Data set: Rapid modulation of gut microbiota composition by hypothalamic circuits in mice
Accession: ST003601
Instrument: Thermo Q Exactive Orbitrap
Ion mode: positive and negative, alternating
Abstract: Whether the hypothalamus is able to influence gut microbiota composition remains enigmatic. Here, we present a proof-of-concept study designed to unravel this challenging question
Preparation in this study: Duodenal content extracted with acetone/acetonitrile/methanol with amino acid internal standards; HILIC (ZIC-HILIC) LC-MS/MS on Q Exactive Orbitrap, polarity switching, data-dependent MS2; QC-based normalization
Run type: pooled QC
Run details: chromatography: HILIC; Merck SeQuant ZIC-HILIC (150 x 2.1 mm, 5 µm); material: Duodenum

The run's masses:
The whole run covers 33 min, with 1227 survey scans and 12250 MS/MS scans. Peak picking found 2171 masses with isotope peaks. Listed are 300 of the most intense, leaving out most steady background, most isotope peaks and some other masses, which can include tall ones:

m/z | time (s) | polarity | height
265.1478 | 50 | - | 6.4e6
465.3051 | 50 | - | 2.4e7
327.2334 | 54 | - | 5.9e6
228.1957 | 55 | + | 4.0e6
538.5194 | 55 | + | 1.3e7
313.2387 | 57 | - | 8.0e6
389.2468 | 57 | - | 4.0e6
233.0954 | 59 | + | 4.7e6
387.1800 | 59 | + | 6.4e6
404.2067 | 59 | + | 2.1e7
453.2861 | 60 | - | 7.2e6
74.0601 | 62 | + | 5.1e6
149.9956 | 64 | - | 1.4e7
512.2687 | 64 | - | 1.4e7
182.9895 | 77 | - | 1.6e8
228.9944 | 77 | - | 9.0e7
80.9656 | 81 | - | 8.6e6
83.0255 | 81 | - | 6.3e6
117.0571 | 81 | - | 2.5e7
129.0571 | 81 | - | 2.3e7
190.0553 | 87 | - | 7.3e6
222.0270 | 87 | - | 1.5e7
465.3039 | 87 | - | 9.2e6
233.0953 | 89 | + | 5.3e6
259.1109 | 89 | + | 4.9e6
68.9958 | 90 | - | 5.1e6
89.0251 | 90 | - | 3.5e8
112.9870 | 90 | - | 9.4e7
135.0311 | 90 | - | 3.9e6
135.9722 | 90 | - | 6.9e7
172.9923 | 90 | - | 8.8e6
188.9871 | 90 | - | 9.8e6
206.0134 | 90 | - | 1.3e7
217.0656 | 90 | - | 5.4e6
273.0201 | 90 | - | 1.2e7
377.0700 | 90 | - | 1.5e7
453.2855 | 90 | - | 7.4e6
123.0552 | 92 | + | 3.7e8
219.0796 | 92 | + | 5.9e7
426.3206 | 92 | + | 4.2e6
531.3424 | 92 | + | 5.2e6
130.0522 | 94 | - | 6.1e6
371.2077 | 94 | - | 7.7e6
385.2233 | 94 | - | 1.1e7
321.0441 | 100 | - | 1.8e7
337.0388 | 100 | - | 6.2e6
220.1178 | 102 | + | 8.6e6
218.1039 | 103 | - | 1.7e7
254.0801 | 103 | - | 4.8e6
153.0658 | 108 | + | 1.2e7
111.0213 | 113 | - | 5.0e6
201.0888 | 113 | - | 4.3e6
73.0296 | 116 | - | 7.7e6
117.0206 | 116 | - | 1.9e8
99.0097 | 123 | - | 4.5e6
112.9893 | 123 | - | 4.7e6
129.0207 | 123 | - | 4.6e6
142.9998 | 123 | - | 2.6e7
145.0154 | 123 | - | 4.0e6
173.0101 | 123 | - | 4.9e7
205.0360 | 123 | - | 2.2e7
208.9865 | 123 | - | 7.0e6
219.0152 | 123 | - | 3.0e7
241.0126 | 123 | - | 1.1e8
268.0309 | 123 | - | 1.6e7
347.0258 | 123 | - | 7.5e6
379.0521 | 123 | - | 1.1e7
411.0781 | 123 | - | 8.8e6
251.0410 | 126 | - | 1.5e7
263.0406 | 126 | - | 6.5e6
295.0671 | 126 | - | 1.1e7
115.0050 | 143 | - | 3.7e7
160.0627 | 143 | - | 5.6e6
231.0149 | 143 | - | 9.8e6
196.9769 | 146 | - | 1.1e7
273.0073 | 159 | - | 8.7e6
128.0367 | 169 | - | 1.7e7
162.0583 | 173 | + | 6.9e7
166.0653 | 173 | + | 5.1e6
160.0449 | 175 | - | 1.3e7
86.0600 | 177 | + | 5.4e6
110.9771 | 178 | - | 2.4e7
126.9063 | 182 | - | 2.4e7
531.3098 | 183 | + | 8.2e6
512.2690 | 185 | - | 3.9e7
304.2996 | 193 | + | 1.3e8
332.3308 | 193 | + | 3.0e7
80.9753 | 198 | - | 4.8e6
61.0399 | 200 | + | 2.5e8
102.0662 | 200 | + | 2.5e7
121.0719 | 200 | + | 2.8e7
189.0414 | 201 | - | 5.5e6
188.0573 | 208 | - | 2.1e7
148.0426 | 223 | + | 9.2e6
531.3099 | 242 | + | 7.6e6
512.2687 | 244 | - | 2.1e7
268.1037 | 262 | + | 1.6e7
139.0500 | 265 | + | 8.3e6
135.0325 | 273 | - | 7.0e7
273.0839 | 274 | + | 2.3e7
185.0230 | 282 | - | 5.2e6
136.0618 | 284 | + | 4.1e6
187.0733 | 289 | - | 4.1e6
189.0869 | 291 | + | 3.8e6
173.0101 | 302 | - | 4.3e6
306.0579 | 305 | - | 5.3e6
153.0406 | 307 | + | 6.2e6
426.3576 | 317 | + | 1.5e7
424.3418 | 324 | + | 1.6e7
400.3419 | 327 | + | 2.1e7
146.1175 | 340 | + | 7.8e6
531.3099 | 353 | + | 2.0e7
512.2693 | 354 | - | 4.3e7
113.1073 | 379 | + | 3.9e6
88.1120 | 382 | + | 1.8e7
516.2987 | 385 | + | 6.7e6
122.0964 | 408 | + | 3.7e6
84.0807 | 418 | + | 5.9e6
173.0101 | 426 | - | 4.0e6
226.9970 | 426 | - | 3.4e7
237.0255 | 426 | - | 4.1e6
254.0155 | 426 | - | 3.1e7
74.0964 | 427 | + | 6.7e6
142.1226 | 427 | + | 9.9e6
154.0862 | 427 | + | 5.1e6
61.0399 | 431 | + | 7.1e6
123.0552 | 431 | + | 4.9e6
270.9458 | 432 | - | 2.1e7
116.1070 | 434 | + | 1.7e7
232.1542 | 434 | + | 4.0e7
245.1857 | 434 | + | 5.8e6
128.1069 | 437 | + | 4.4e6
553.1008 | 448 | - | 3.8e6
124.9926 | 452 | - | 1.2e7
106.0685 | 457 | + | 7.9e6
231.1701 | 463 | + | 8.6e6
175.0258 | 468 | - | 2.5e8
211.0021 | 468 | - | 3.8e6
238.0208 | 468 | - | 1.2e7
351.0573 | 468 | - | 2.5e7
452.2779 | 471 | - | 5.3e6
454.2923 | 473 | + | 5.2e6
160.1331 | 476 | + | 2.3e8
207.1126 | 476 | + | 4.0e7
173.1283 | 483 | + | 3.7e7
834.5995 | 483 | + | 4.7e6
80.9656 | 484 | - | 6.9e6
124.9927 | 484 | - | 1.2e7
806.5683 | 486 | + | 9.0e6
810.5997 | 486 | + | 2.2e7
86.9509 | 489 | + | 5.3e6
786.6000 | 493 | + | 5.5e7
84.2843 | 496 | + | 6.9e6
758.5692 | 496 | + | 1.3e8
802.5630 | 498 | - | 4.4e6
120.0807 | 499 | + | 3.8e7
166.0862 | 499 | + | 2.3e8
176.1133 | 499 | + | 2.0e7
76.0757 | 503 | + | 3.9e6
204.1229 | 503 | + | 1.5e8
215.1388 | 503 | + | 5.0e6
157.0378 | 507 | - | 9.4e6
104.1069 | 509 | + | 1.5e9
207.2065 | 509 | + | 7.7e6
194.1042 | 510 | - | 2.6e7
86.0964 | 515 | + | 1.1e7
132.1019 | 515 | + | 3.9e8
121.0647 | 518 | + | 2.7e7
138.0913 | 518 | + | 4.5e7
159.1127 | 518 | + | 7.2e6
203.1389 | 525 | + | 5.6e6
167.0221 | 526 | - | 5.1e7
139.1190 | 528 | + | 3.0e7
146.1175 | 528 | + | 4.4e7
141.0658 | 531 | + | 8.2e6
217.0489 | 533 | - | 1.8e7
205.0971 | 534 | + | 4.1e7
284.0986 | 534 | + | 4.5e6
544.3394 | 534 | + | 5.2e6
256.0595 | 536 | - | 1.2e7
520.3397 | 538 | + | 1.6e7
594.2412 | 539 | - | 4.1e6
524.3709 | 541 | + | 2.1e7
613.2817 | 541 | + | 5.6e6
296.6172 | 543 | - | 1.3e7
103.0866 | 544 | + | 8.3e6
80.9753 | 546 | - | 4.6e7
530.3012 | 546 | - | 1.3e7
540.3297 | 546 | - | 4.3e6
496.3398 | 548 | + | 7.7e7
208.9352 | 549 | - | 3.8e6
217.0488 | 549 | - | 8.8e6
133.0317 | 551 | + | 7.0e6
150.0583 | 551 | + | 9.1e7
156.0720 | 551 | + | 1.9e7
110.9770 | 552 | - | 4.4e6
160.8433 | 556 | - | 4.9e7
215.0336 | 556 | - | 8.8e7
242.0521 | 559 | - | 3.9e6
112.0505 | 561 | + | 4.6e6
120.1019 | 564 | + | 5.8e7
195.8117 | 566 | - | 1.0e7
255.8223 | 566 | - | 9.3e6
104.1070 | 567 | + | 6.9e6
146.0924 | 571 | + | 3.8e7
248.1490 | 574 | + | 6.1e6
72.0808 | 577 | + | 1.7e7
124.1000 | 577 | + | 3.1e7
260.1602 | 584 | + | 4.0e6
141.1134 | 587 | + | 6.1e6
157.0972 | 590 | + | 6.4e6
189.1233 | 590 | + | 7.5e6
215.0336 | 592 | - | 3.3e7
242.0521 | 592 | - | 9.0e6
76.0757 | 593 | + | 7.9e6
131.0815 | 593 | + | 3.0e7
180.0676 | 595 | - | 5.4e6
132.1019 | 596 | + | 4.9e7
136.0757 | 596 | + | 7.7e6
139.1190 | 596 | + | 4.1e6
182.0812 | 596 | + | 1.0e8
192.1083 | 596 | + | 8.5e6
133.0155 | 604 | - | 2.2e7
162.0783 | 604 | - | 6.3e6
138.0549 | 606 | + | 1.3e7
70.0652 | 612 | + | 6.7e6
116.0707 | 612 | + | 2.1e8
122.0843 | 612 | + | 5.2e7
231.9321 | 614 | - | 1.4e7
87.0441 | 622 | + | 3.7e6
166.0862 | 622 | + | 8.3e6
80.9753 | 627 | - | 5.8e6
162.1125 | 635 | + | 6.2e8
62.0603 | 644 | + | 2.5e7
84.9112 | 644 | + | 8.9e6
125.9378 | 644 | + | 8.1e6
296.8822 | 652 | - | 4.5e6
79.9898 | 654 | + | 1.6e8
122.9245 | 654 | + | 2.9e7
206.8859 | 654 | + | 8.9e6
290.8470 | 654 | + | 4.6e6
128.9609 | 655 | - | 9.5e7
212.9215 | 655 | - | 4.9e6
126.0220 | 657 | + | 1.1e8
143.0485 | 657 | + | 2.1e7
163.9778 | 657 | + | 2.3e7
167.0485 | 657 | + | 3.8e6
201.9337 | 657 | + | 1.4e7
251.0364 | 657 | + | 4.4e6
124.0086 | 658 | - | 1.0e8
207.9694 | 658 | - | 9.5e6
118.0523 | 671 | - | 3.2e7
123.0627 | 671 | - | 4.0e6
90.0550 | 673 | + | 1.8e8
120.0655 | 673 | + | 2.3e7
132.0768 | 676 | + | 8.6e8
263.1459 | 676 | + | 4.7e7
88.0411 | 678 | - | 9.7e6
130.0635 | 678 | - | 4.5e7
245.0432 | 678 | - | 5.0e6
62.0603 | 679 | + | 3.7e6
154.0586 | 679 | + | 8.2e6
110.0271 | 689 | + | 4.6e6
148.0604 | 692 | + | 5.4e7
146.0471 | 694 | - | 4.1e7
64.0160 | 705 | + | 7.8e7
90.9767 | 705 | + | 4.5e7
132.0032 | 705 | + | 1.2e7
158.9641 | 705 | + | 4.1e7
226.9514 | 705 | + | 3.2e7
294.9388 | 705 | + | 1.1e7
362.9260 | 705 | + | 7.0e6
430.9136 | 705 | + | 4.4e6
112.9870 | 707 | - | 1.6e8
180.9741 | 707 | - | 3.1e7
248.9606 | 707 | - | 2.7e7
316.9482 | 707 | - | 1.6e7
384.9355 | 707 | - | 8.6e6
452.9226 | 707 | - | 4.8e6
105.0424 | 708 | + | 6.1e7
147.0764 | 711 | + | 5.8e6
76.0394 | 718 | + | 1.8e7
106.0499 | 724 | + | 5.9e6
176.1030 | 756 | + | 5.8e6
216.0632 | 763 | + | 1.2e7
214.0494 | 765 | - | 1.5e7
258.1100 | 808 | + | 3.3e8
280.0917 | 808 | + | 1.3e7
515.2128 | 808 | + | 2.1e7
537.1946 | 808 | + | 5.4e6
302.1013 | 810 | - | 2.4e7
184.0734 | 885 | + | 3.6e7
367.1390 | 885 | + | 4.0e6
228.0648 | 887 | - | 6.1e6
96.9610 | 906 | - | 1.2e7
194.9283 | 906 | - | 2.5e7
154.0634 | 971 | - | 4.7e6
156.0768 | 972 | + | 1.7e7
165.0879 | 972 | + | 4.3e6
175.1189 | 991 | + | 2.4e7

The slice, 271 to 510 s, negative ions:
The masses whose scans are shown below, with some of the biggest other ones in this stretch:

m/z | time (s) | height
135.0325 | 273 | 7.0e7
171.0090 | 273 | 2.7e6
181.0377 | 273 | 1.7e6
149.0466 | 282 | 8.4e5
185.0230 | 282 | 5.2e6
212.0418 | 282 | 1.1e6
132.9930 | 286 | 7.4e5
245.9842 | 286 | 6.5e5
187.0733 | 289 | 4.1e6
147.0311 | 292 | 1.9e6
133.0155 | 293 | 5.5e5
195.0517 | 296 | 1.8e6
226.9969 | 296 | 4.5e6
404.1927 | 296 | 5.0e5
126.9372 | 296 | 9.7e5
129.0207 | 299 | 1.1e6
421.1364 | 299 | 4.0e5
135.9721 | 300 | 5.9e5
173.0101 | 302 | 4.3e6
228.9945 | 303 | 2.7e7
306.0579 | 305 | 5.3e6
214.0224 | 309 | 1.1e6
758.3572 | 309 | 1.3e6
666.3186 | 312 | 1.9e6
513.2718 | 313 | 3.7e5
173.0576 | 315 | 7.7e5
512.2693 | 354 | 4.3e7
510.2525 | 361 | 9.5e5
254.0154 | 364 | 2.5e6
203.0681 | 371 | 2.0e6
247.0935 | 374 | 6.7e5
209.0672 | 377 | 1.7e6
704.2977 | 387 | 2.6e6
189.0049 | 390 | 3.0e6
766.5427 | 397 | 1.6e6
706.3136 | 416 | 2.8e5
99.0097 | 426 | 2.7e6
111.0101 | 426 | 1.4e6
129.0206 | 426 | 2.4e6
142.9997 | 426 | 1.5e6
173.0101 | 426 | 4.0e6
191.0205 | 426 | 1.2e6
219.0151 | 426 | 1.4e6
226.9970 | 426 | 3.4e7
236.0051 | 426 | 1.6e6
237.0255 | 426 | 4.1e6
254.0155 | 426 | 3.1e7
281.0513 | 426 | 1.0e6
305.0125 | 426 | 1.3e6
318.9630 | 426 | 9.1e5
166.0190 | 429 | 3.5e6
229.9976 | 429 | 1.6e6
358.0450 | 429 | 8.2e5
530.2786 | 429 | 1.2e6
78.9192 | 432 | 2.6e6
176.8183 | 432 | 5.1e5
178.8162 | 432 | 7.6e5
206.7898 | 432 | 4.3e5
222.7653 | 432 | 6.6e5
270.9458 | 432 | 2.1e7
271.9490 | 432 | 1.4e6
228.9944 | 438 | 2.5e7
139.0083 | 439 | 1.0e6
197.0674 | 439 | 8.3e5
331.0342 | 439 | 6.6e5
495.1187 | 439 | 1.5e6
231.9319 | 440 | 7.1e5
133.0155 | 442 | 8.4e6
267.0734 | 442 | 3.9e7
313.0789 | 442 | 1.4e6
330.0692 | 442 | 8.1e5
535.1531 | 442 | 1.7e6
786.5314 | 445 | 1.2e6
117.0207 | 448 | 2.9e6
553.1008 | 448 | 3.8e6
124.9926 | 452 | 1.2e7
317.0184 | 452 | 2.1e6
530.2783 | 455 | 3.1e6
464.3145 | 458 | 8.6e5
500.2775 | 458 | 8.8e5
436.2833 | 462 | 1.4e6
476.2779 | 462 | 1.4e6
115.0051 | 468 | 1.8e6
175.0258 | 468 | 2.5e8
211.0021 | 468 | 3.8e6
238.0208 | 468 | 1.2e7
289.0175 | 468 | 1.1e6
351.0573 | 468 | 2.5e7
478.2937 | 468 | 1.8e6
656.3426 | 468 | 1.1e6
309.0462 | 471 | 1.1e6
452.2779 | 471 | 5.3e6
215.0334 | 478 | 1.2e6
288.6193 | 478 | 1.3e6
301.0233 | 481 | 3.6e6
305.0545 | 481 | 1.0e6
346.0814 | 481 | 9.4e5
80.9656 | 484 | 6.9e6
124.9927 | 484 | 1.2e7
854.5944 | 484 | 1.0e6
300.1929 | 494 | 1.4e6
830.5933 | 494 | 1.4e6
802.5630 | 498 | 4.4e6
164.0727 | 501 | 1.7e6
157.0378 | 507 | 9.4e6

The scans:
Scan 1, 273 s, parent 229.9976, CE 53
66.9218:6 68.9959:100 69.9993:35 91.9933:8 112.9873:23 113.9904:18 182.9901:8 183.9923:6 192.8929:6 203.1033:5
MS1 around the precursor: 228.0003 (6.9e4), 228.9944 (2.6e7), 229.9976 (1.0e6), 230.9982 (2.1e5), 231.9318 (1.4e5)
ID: Best ion formula, uncertain: C4H3F6O4-. What was isolated is the M+1 isotope of that ion.

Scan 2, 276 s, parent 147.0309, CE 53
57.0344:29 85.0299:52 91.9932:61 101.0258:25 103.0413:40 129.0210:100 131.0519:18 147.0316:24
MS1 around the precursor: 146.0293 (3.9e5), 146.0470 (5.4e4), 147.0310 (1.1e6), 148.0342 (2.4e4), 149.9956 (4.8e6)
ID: Precursor loses H2O to 129.0210, CO2 to 103.0413, CH2O2 to 101.0258. Formula: undetermined. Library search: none.

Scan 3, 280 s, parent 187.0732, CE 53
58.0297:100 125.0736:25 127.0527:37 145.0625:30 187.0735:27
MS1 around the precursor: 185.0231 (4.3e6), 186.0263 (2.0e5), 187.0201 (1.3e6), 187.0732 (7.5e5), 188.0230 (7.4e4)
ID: Best ion formula, uncertain: C7H11N2O4-. The spectrum may be mixed.
Fragment ions:
  58.0297 = C2H4NO-
  145.0625 = C5H9N2O3- loss of C2H2O
  187.0735 = precursor

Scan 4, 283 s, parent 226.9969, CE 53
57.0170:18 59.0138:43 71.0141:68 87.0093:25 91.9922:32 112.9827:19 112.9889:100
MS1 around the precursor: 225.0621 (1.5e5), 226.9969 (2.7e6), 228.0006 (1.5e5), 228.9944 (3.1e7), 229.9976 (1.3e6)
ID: Reads as magnesium adduct ion (MgC8H8O4Cl-).

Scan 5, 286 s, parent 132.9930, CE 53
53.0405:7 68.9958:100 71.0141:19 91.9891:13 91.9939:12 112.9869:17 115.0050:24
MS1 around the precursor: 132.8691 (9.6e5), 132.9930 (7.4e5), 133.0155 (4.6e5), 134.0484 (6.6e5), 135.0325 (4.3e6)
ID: Formula: undetermined. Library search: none. The spectrum may be mixed.

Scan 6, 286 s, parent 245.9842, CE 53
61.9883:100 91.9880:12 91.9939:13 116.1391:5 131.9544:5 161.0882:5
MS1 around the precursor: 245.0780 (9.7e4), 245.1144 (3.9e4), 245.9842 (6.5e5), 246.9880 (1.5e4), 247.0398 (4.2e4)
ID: Tentative formulas, best first: C4H9NO7PS-, score 0.10. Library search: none.

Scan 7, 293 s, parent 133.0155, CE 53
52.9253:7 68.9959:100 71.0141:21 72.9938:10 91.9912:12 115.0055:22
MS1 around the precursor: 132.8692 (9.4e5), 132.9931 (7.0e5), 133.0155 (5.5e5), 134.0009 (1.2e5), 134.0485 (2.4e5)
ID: Formula: undetermined. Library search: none. The spectrum may be mixed.

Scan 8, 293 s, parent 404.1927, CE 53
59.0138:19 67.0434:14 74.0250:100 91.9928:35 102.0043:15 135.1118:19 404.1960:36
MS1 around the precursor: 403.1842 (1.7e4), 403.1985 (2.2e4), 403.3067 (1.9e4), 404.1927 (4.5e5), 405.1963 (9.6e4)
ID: Formula: undetermined. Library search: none.

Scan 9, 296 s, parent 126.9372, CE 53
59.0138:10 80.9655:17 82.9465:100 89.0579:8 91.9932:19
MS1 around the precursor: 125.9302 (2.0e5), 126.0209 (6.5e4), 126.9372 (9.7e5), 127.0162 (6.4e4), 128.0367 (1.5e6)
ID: Precursor loses CO2 to 82.9465. Formula: undetermined. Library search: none.

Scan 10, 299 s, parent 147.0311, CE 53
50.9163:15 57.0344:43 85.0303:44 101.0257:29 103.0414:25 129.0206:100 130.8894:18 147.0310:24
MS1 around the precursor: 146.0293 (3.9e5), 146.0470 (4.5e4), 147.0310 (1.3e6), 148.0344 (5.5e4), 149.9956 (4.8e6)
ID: Precursor loses H2O to 129.0206, CO2 to 103.0414, CH2O2 to 101.0257. Formula: undetermined. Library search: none.

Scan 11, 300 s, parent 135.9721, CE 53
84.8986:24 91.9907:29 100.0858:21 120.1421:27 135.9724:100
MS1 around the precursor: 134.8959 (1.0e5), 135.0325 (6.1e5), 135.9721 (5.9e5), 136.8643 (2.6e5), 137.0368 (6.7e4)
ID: Likely inorganic or metal-containing ion. This scan alone may not settle the call.

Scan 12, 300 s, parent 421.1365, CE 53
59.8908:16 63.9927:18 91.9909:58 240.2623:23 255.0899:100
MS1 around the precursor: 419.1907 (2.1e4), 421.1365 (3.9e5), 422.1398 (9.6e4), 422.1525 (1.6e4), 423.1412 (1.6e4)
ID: Best ion formula, uncertain: C18H21N4O8-.
Fragment ions:
  255.0899 = C13H11N4O2-

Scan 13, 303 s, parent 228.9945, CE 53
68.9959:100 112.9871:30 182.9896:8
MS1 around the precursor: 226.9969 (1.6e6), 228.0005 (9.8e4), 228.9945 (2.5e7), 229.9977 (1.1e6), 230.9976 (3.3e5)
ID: Best ion formula, uncertain: C4H3F6O4-.
Fragment ions:
  68.9959 = CF3-
  182.9896 = C3HF6O2- loss of CH2O2

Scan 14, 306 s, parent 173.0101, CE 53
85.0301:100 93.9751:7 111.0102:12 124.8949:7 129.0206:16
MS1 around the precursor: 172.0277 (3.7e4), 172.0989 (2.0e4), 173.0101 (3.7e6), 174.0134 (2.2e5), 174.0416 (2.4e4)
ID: Precursor loses CO2 to 129.0206. Formula: undetermined. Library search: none.

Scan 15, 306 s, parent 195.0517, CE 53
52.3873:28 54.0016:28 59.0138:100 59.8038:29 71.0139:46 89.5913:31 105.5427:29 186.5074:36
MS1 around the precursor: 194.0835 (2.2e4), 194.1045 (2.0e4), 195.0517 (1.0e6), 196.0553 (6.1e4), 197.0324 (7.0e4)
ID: Best ion formula, uncertain: C6H11O7-. This scan alone may not settle the call. Some main peaks are unassigned, so the spectrum may be mixed.

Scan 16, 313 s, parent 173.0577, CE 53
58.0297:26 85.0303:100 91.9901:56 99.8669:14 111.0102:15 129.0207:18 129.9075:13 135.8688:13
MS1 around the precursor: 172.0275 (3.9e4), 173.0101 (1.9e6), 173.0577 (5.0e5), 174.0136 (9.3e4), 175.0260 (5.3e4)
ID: Best ion formula, uncertain: C6H9N2O4-. The spectrum may be mixed.
Fragment ions:
  58.0297 = C2H4NO-
  85.0303 = C4H5O2- loss of C2H4N2O2

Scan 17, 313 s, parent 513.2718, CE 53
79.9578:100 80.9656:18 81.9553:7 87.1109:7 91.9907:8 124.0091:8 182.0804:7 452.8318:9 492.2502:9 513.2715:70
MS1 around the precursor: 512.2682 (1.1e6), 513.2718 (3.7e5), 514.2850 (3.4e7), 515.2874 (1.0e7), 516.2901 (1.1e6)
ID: C26H42NO7S-; most likely C26H43NO7S as [M-H]-. No structure assigned. What was isolated is the M+1 isotope of that ion.

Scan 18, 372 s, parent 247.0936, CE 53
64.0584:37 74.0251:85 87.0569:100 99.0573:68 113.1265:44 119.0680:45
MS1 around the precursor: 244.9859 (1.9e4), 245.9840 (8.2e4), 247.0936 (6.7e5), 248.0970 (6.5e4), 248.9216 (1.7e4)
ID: The ion is C9H15N2O6-.
Fragment ions:
  74.0251 = C2H4NO2-
  87.0569 = C3H7N2O-
  99.0573 = C4H7N2O-

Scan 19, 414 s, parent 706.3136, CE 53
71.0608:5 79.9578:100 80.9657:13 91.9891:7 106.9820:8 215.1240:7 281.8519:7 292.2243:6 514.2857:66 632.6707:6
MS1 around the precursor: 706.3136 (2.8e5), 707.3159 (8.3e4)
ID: Tentative formulas, best first: C39H46F2N3O5S-, score 0.17; C42H45FN3O4S-, score 0.13. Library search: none.

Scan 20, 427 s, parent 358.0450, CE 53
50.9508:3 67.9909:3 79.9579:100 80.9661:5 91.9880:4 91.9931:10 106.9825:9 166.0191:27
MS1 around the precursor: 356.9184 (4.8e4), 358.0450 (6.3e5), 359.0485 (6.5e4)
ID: Likely inorganic or metal-containing ion.

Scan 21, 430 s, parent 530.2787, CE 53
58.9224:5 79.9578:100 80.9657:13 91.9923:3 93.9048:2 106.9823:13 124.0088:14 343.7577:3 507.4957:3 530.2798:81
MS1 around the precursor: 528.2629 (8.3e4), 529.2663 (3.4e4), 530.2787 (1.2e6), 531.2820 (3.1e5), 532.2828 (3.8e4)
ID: C26H44NO8S-; most likely C26H45NO8S as [M-H]-. No structure assigned.
Fragment ions:
  80.9657 = HO3S-
  530.2798 = precursor

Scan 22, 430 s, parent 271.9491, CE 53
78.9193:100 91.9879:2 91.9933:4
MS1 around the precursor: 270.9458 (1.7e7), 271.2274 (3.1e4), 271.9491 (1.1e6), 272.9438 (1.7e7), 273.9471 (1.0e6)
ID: Tentative formulas, best first: C10H8BrClNO-, score 0.31. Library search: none.

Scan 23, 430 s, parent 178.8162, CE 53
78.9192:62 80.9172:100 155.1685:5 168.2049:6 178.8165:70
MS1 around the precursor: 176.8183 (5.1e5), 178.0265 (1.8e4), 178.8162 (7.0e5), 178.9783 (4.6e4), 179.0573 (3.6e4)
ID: Likely inorganic or metal-containing ion.

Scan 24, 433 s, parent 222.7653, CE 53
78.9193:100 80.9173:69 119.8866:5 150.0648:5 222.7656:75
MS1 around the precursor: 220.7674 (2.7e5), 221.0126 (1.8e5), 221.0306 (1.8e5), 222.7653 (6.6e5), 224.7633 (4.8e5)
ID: Likely inorganic or metal-containing ion.

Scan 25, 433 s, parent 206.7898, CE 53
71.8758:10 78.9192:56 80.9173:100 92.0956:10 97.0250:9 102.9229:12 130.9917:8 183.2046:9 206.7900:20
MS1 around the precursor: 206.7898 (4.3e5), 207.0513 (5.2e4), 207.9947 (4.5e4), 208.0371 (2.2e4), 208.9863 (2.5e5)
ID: Likely inorganic or metal-containing ion.

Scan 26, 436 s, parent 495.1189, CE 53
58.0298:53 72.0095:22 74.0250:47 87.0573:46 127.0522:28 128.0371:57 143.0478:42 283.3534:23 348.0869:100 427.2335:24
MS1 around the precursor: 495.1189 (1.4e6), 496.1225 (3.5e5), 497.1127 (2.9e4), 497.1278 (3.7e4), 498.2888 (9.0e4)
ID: Formula: undetermined. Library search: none.

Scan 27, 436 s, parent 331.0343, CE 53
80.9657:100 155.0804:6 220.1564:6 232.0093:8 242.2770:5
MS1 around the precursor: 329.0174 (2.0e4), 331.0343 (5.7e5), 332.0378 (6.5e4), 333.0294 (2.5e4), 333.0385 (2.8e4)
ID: Likely inorganic or metal-containing ion. This scan alone may not settle the call.

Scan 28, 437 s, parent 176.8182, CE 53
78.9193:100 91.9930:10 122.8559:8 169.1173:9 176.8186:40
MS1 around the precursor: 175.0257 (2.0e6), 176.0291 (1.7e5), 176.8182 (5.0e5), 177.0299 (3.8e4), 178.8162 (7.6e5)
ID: Likely inorganic or metal-containing ion.

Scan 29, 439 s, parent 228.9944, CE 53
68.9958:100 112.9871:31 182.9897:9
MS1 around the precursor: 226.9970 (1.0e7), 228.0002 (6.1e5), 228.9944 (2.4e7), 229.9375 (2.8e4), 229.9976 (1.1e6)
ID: Best ion formula, uncertain: C4H3F6O4-.
Fragment ions:
  68.9958 = CF3-
  182.9897 = C3HF6O2- loss of CH2O2

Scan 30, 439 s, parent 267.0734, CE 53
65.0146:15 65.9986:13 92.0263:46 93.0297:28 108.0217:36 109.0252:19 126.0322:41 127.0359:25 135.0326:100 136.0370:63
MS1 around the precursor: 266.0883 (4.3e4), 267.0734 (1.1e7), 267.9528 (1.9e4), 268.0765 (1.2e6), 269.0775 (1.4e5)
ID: [M-H]- of C10H12N4O5, probably Inosine, O=c1nc[nH]c2c1ncn2C1OC(CO)C(O)C1O. Likely class: Purine nucleosides.
Fragment ions:
  65.0146 = C3HN2-
  65.9986 = C3NO-
  92.0263 = C4H2N3-
  108.0217 = C6H4O2-•
  126.0322 = C6H6O3-•
  135.0326 = C7H5NO2-•
Possible structures for C10H12N4O5 [M-H]- (probability):
  0.72 Inosine, O=c1nc[nH]c2c1ncn2C1OC(CO)C(O)C1O
  0.04 2-(hydroxymethyl)-5-(7H-purin-6-yloxy)oxolane-3,4-diol, OCC1OC(Oc2ncnc3nc[nH]c23)C(O)C1O
  0.24 not listed

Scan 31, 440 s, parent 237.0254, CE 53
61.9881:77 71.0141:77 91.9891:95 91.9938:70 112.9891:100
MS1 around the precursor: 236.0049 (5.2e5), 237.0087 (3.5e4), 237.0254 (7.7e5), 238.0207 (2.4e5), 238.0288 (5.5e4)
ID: Best ion formula, uncertain: C7H9O9-. This ion alone may not settle the call.

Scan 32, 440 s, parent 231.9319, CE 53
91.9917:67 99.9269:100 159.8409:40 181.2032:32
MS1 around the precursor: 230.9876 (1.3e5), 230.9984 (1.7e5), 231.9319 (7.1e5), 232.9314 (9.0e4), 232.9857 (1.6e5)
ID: Likely inorganic or metal-containing ion. This scan alone may not settle the call.

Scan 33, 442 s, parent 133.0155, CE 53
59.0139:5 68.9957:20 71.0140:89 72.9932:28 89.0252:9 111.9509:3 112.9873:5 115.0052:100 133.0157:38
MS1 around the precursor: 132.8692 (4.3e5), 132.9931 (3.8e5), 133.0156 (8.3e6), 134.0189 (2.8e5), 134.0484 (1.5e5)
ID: Best ion formula, uncertain: C5HN4O-. This scan alone may not settle the call.

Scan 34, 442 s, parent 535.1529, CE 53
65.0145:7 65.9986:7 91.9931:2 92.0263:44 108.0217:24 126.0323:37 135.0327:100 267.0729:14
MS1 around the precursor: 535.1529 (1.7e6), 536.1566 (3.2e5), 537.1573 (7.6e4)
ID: Comes out with scan 30, and the two masses fit one molecule, C10H12N4O5, as [M-H]- there and [2M-H]- here. So this ion is probably C20H23N8O10-.
Fragment ions:
  65.0145 = C3HN2-
  65.9986 = C3NO-
  92.0263 = C4H2N3-
  108.0217 = C6H4O2-•
  126.0323 = C6H6O3-•
  135.0327 = C7H5NO2-•

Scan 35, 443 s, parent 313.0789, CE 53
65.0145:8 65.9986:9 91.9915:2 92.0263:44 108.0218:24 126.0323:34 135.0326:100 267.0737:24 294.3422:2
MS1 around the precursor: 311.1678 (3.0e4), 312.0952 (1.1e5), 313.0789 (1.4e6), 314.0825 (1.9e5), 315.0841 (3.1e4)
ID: Comes out with scan 30, and the two masses fit one molecule, C10H12N4O5, as [M-H]- there and [M+HCOO]- here. So this ion is probably C11H13N4O7-.
Fragment ions:
  65.0145 = C3HN2-
  65.9986 = C3NO-
  92.0263 = C4H2N3-
  108.0218 = C6H4O2-•
  126.0323 = C6H6O3-•
  135.0326 = C7H5NO2-•
  267.0737 = C10H11N4O5- loss of CH2O2

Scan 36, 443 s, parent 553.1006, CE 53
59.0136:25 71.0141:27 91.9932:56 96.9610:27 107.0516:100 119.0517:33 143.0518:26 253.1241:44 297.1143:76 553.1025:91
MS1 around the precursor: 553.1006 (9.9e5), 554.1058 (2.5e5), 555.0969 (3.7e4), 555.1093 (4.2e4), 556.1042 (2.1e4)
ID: C24H25O13S-; most likely C24H26O13S as [M-H]-. No structure assigned.
Fragment ions:
  59.0136 = C2H3O2-
  71.0141 = C3H3O2-
  96.9610 = HO4S-
  253.1241 = C17H17O2-
  297.1143 = C18H17O4-
  553.1025 = precursor

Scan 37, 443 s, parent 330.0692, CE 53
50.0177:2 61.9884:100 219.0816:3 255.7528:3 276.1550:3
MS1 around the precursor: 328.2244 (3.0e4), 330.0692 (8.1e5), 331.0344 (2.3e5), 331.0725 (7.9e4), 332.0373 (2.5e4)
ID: Appears at about the same time as scan 30, and the two masses fit one molecule, C10H12N4O5, as [M-H]- there and [M+NO3]- here. From this scan alone: Tentative formulas, best first: C16H10F2N3O3-, score 0.23; C17H14FNO3P-, score 0.11. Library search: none.

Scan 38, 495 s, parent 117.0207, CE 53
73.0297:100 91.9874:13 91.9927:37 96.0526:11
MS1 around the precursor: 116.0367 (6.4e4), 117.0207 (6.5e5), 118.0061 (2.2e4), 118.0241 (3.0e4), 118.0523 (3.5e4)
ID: Best ion formula, uncertain: C5HN4-. This ion alone may not settle the call.

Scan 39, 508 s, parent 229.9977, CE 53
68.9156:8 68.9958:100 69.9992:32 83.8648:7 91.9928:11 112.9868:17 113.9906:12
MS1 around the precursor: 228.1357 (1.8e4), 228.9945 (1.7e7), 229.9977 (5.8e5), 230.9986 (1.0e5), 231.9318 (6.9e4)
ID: Best ion formula, uncertain: C4H3F6O4-. What was isolated is the M+1 isotope of that ion.

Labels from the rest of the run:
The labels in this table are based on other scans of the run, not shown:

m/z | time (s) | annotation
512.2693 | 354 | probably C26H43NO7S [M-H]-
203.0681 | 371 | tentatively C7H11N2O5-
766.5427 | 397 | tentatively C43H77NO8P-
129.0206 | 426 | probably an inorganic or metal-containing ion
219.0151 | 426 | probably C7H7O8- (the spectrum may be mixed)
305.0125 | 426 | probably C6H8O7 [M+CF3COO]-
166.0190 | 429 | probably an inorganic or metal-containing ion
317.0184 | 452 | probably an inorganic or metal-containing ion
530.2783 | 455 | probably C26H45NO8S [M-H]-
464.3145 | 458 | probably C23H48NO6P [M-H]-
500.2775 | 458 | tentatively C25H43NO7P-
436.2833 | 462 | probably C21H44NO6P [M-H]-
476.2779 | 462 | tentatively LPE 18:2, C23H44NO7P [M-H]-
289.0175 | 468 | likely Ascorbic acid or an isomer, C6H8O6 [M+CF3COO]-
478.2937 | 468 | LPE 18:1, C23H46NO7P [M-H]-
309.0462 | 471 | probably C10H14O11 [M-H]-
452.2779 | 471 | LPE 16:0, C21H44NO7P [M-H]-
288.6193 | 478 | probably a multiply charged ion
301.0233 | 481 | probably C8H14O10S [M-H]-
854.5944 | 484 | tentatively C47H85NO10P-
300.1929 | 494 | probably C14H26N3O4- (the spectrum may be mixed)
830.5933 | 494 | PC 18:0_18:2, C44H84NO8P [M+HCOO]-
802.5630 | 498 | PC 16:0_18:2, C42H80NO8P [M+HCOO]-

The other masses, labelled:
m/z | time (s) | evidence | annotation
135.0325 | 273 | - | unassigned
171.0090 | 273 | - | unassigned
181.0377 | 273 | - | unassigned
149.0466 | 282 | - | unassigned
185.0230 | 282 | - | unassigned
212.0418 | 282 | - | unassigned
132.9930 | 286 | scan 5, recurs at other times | unassigned (perhaps background, or a peak's tail)
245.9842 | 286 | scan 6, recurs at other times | unassigned (perhaps background, or a peak's tail)
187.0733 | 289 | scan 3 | tentatively C7H11N2O4- (the spectrum may be mixed)
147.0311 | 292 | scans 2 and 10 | unassigned
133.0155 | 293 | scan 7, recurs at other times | unassigned (perhaps background, or a peak's tail)
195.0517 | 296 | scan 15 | tentatively C6H11O7- (the spectrum may be mixed)
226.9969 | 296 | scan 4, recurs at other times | probably a magnesium adduct ion (perhaps background, or a peak's tail)
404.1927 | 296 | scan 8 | unassigned
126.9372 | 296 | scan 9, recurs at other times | unassigned (perhaps background, or a peak's tail)
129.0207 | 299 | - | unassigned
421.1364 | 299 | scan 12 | tentatively C18H21N4O8-
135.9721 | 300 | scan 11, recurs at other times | probably an inorganic or metal-containing ion (perhaps background, or a peak's tail)
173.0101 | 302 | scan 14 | unassigned
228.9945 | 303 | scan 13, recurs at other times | tentatively C4H3F6O4- (perhaps background, or a peak's tail)
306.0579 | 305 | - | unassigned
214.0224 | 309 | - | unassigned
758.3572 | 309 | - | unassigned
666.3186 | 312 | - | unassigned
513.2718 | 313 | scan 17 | perhaps an isotope peak of C26H42NO7S-
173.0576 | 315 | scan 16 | tentatively C6H9N2O4- (the spectrum may be mixed)
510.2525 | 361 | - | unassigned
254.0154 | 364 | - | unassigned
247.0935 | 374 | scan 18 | C9H15N2O6-
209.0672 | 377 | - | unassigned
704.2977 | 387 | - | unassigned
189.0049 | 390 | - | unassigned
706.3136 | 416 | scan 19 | unassigned
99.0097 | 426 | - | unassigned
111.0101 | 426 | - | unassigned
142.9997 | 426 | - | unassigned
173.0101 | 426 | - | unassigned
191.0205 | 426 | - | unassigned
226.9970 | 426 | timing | probably [M+Cl]- of the molecule that gives 305.0125 (C6H8O7)
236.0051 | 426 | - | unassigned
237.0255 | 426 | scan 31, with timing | probably [M+HCOO]- of the molecule that gives 305.0125 (C6H8O7)
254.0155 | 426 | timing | probably [M+NO3]- of the molecule that gives 305.0125 (C6H8O7)
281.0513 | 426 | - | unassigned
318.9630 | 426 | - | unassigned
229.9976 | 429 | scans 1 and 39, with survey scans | probably an isotope peak of 226.9970
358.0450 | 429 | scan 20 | probably an inorganic or metal-containing ion
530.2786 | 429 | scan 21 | probably C26H45NO8S [M-H]-
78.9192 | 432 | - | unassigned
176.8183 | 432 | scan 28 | probably an inorganic or metal-containing ion
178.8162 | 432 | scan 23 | probably an inorganic or metal-containing ion
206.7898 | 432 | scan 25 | probably an inorganic or metal-containing ion
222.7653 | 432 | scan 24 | probably an inorganic or metal-containing ion
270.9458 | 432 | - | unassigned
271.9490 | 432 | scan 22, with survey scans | probably an isotope peak of 270.9458
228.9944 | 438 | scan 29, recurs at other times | tentatively C4H3F6O4- (perhaps background, or a peak's tail)
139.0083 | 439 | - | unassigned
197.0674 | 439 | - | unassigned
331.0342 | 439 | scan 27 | probably an inorganic or metal-containing ion
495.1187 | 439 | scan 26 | unassigned
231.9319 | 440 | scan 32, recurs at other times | probably an inorganic or metal-containing ion (perhaps background, or a peak's tail)
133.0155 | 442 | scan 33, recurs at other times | tentatively C5HN4O- (perhaps background, or a peak's tail)
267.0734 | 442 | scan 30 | likely Inosine, C10H12N4O5 [M-H]-
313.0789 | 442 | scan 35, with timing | probably [M+HCOO]- of the molecule that gives 267.0734 (likely Inosine)
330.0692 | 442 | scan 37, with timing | probably [M+NO3]- of the molecule that gives 267.0734 (likely Inosine)
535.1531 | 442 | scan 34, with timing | probably [2M-H]- of the molecule that gives 267.0734 (likely Inosine)
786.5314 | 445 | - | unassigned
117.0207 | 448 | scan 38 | tentatively C5HN4-
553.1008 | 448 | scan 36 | probably C24H26O13S [M-H]-
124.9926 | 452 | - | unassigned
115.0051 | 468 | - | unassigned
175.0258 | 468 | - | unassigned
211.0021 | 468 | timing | probably [M+Cl]- of the molecule that gives 289.0175 (likely Ascorbic acid or an isomer)
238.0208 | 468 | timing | probably [M+NO3]- of the molecule that gives 289.0175 (likely Ascorbic acid or an isomer)
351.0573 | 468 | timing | probably [2M-H]- of the molecule that gives 289.0175 (likely Ascorbic acid or an isomer)
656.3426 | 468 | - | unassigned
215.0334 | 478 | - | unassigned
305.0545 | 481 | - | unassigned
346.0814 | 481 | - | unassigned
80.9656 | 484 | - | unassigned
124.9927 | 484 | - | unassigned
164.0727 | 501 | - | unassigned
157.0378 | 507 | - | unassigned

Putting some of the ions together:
- At 426 s, 4 masses probably come from one molecule, C6H8O7: 305.0125 [M+CF3COO]-, 237.0255 [M+HCOO]-, 226.9970 [M+Cl]- and 254.0155 [M+NO3]-.
- At 442 s, 4 masses probably come from one molecule, likely Inosine (C10H12N4O5): 267.0734 [M-H]-, 313.0789 [M+HCOO]-, 330.0692 [M+NO3]- and 535.1531 [2M-H]-.
- At 468 s, 4 masses probably come from one molecule, likely Ascorbic acid or an isomer (C6H8O6): 289.0175 [M+CF3COO]-, 211.0021 [M+Cl]-, 238.0208 [M+NO3]- and 351.0573 [2M-H]-.